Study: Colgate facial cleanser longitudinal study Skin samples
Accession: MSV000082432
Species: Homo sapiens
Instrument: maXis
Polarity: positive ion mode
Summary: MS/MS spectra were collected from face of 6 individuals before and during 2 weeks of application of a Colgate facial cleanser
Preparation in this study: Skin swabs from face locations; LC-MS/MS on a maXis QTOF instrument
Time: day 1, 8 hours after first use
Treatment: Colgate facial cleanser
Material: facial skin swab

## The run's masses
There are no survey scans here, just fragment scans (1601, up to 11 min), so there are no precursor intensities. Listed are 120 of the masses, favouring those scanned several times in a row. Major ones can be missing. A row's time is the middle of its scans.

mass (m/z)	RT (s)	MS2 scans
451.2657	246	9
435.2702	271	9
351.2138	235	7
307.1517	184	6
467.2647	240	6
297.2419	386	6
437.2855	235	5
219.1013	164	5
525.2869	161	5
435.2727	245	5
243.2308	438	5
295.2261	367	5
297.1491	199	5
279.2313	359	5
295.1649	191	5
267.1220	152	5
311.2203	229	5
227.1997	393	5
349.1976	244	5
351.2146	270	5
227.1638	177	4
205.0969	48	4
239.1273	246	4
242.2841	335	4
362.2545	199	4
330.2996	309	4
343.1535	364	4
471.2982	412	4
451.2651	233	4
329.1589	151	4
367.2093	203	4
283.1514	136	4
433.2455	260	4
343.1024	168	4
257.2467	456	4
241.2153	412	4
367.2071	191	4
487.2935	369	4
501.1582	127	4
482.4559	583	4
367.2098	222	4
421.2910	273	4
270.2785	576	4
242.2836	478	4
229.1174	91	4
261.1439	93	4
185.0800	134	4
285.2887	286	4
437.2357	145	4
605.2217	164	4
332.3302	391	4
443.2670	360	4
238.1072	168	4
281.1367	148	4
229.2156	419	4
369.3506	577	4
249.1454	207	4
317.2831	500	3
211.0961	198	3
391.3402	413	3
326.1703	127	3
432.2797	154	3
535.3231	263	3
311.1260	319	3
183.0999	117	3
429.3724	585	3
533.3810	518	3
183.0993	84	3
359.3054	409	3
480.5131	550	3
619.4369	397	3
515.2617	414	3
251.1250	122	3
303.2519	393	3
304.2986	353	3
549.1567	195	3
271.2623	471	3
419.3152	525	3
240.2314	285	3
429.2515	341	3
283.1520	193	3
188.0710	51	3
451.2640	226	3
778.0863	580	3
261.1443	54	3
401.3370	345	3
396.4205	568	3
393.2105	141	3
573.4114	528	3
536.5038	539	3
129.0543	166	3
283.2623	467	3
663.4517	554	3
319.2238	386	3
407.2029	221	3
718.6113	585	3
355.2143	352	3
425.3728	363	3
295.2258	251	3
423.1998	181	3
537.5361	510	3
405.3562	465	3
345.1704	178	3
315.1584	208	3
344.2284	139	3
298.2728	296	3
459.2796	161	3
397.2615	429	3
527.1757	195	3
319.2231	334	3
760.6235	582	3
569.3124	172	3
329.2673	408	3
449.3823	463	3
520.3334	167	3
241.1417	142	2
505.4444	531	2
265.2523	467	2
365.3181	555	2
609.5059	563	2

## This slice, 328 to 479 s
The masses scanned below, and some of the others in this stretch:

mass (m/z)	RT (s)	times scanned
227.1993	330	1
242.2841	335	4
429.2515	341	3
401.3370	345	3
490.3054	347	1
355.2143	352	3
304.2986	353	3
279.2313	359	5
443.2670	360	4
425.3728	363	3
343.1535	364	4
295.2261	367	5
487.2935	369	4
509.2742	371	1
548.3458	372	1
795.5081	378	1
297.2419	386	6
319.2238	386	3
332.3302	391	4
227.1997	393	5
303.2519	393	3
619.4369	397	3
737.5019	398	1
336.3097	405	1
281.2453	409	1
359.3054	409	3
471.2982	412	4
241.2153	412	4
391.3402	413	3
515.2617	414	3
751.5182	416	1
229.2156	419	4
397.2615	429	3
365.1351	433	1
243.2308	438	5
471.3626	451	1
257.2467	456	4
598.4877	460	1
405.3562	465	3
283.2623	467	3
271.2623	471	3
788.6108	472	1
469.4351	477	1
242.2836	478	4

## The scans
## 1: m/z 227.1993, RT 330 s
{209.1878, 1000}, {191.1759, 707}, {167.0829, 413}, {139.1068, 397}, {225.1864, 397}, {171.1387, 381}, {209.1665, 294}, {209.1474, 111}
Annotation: Composition C14H27O2+; not identified further. A better scan would help confirm this.

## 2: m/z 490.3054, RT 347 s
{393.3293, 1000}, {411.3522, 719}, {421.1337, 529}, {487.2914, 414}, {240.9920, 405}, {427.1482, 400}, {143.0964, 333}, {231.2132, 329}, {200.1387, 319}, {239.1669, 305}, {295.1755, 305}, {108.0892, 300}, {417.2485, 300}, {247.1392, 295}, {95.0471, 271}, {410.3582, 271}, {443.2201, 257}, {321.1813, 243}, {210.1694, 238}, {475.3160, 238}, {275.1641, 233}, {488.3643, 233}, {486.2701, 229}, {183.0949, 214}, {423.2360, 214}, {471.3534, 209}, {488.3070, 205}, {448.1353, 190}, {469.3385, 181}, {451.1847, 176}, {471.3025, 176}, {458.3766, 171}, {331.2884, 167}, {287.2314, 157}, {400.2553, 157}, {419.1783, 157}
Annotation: Composition C21H48NO9S+; not identified further. A better scan would help confirm this. Some main peaks are unassigned, so the spectrum may be mixed.

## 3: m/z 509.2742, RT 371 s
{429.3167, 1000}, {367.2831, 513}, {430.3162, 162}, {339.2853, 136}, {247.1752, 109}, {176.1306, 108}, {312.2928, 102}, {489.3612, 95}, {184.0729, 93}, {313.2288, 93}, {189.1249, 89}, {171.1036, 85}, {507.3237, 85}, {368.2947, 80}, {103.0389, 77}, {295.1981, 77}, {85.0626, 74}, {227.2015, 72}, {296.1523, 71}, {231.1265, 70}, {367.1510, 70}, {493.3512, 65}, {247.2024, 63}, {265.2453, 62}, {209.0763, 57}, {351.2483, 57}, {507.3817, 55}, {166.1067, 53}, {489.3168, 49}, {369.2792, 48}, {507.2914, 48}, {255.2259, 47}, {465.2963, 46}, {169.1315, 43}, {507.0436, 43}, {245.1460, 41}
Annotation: Tentatively C12-alkyl-5-ethoxy-sulfate, CCCCCCCCCCCCOCCOCCOCCOCCOCCOS(=O)(=O)O or a related isomer (C22H46O9S, [M+Na]+). A better scan would help confirm this.
Fragment ions:
429.3167: C22H46NaO6+ (SO3 lost)
369.2792: C20H42NaO2S+
367.2831: C20H40NaO4+
339.2853: C19H40NaO3+
227.2015: C14H27O2+
103.0389: C4H7O3+

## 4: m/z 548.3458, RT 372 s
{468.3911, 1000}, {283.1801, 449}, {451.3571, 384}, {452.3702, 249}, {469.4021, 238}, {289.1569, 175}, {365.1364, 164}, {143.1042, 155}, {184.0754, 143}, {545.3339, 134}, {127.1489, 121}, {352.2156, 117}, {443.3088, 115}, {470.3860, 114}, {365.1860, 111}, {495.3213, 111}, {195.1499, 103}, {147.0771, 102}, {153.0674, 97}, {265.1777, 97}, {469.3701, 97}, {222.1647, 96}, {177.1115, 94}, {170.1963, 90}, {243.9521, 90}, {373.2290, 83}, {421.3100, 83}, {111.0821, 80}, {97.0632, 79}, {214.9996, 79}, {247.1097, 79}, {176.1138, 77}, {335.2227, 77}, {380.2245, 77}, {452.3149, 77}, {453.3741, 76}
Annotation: Best ion formula, uncertain: C24H54NO10S+. Another ion of the same compound would help confirm this.

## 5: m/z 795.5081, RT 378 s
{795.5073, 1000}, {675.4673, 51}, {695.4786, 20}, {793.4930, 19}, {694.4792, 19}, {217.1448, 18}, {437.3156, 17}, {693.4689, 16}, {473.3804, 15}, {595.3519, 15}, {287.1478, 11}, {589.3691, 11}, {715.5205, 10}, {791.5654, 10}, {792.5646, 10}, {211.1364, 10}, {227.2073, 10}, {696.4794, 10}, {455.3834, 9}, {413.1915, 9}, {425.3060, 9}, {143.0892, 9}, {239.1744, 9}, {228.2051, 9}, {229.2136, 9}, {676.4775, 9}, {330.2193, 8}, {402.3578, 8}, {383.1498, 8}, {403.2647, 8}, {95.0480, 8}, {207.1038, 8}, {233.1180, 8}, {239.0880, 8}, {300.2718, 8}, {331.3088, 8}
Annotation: Best ion formula, uncertain: C38H76NaO15+. Another ion of the same compound would help confirm this.

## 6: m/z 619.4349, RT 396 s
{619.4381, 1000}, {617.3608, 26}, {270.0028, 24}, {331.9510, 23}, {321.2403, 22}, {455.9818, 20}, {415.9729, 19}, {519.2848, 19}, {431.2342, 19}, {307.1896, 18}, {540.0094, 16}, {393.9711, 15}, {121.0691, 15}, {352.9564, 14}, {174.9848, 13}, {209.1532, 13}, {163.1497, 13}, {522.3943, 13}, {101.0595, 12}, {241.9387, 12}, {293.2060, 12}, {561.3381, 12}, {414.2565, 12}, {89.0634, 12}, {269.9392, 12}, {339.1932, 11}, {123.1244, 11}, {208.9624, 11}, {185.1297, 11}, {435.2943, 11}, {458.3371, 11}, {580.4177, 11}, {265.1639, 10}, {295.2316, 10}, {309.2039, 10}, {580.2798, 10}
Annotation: Best ion formula, uncertain: C31H64NaO10+. Another ion of the same compound would help confirm this.

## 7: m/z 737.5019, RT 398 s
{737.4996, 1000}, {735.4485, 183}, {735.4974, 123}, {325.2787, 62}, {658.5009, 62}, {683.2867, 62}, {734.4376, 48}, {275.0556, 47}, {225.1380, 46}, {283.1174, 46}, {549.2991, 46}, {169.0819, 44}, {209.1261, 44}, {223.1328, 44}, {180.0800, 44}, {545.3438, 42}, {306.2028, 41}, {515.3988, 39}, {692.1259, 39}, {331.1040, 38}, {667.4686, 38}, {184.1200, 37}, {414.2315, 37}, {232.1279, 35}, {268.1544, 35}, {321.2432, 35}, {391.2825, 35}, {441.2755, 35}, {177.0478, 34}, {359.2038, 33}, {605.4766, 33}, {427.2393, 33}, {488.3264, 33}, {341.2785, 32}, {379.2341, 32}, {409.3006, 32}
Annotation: Best ion formula, uncertain: C36H74NaO13+. Another ion of the same compound would help confirm this.

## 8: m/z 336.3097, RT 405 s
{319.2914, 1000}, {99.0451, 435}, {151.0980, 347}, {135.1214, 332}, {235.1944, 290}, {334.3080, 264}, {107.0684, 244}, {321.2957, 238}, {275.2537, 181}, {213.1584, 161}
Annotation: Composition C18H42NO4+; not identified further. A better scan would help confirm this. Some main peaks are unassigned, so the spectrum may be mixed.

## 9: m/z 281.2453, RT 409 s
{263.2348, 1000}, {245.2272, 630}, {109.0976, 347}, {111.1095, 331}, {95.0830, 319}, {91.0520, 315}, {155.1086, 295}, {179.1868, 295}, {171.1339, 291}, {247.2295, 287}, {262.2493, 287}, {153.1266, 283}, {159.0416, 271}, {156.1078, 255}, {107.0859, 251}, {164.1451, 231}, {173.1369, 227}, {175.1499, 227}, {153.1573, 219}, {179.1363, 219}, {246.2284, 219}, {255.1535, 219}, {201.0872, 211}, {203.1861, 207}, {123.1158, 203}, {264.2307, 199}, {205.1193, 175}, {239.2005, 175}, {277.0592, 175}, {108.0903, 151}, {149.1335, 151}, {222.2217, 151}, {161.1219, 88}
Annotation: Best ion formula, uncertain: C18H33O2+. Some main peaks are unassigned, so the spectrum may be mixed.

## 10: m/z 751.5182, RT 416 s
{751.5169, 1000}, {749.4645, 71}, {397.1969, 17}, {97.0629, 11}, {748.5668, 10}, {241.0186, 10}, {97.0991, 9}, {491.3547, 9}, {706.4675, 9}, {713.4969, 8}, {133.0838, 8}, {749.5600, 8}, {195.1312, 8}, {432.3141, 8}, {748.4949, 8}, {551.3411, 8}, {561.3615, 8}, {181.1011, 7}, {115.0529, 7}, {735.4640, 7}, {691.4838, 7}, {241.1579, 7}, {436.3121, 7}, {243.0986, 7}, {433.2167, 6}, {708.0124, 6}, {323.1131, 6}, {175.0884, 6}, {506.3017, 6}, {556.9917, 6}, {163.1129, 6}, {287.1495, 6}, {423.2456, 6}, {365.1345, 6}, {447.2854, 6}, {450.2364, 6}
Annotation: Best ion formula, uncertain: C37H76NaO13+. Another ion of the same compound would help confirm this.

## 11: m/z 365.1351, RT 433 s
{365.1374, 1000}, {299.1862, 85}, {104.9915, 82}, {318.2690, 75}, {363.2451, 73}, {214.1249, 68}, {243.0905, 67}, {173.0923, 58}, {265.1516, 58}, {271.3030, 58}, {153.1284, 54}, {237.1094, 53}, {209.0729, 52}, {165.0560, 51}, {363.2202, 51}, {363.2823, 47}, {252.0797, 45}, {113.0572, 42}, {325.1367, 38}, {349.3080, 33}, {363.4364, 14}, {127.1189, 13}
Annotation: Best ion formula, uncertain: C20H22NaO5+. Another ion of the same compound would help confirm this.

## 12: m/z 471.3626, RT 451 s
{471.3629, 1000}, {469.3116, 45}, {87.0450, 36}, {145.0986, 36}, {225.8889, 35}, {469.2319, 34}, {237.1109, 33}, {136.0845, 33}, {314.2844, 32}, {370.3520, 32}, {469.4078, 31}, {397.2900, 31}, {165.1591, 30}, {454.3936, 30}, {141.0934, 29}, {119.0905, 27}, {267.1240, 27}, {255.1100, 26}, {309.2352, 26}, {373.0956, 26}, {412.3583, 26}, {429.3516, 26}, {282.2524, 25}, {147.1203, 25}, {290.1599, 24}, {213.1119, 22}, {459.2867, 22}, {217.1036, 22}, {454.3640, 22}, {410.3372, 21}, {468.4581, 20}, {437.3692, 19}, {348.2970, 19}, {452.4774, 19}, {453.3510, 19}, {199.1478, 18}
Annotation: Best ion formula, uncertain: C25H52NaO6+. Another ion of the same compound would help confirm this.

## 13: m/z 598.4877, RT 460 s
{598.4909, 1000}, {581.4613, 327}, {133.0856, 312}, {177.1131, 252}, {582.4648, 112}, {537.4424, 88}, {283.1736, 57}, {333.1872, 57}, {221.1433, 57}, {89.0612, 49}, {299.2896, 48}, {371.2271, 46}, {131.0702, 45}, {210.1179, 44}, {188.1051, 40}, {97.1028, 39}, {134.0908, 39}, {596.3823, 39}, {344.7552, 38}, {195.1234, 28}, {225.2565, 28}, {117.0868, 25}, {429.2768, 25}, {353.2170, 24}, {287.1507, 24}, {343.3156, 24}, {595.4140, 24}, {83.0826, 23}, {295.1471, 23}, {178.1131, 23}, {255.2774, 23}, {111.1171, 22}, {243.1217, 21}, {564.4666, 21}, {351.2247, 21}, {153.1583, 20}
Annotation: Ion C31H68NO9+, likely [M+NH4]+ of C31H64O9; structure open.
Fragment ions:
598.4909: precursor
581.4613: C31H65O9+ (NH3 lost)
371.2271: C16H35O9+
283.1736: C12H27O7+
243.1217: C12H19O5+
225.2565: C16H33+
195.1234: C8H19O5+
131.0702: C6H11O3+
111.1171: C8H15+
Structure candidates for C31H64O9 [M+NH4]+, most likely first:
CCCCCCCCCCCCCCCOCCOCCOCCOCCOCCOCCOCCOCCO: 0.51
other: 0.49

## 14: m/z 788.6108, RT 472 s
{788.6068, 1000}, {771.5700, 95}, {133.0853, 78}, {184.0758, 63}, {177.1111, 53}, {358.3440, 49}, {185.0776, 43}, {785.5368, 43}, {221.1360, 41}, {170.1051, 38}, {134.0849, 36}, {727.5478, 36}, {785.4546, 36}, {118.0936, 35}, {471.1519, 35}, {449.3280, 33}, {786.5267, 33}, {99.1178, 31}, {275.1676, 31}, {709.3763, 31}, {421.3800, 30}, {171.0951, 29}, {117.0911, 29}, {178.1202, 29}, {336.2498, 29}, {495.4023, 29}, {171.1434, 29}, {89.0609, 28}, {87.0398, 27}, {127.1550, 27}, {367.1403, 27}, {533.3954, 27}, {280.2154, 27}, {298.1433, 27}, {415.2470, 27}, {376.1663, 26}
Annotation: Small ions: 99.1178 C7H15+, 89.0609 C4H9O2+.

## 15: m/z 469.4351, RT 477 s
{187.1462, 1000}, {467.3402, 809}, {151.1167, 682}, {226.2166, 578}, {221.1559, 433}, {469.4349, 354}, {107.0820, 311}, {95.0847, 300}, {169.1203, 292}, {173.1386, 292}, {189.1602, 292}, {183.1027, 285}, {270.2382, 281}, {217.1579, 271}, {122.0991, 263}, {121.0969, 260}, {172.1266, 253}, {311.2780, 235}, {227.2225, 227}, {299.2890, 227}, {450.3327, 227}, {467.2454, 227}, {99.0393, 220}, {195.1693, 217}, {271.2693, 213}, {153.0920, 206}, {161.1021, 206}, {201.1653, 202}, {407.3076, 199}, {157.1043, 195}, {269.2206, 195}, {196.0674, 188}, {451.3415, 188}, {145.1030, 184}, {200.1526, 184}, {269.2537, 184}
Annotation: Composition C28H57N2O3+; not identified further. A better scan would help confirm this. Some main peaks are unassigned, so the spectrum may be mixed.

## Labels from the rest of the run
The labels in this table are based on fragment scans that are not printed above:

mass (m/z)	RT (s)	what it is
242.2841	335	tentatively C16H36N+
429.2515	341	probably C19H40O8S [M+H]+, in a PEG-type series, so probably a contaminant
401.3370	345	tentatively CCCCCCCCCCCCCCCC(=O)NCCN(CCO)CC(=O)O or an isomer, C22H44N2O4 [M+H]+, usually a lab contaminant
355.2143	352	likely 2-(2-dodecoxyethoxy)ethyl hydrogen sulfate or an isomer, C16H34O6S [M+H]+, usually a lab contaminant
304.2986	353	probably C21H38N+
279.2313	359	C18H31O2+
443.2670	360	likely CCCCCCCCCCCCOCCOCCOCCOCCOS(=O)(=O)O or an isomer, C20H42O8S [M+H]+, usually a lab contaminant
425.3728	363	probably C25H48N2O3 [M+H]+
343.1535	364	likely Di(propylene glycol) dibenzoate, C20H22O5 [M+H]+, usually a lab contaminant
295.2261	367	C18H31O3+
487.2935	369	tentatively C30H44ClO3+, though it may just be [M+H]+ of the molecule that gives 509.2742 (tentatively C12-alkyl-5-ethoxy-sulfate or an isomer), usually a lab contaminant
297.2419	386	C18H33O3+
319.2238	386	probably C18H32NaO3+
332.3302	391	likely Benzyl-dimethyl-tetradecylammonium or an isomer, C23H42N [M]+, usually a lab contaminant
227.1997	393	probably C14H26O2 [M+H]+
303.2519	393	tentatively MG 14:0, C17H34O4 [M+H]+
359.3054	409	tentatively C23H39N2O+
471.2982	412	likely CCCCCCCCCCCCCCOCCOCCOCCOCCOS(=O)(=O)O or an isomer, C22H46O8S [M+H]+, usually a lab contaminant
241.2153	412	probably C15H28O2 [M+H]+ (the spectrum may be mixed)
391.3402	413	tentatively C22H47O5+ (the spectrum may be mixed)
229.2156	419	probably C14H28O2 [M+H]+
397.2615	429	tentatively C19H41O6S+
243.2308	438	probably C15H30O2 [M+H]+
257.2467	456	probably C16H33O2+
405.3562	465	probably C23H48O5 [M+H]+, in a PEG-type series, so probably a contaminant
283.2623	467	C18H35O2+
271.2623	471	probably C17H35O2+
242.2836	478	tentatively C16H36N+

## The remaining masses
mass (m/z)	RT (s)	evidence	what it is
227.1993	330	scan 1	probably C14H27O2+
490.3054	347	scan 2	probably C21H48NO9S+ (the spectrum may be mixed)
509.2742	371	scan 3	tentatively C12-alkyl-5-ethoxy-sulfate or an isomer, C22H46O9S [M+Na]+, usually a lab contaminant
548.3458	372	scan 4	tentatively C24H54NO10S+
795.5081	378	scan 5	tentatively C38H76NaO15+
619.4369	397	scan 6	tentatively C31H64NaO10+
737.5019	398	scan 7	tentatively C36H74NaO13+
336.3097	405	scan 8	probably C18H42NO4+ (the spectrum may be mixed)
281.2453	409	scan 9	tentatively C18H33O2+ (the spectrum may be mixed)
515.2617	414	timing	probably [M+2Na-H]+ of the molecule that gives 471.2982 (likely CCCCCCCCCCCCCCOCCOCCOCCOCCOS(=O)(=O)O or an isomer), usually a lab contaminant
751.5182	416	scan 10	tentatively C37H76NaO13+
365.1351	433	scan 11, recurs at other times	tentatively C20H22NaO5+ (perhaps background, or a peak's tail)
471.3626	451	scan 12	tentatively C25H52NaO6+
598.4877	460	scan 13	probably C31H64O9 [M+NH4]+
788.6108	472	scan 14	no label
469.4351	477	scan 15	probably C28H57N2O3+ (the spectrum may be mixed)

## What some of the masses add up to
- At 412 s, 2 masses probably come from one molecule, likely CCCCCCCCCCCCCCOCCOCCOCCOCCOS(=O)(=O)O or an isomer (C22H46O8S), usually a lab contaminant: 471.2982 [M+H]+ and 515.2617 [M+2Na-H]+.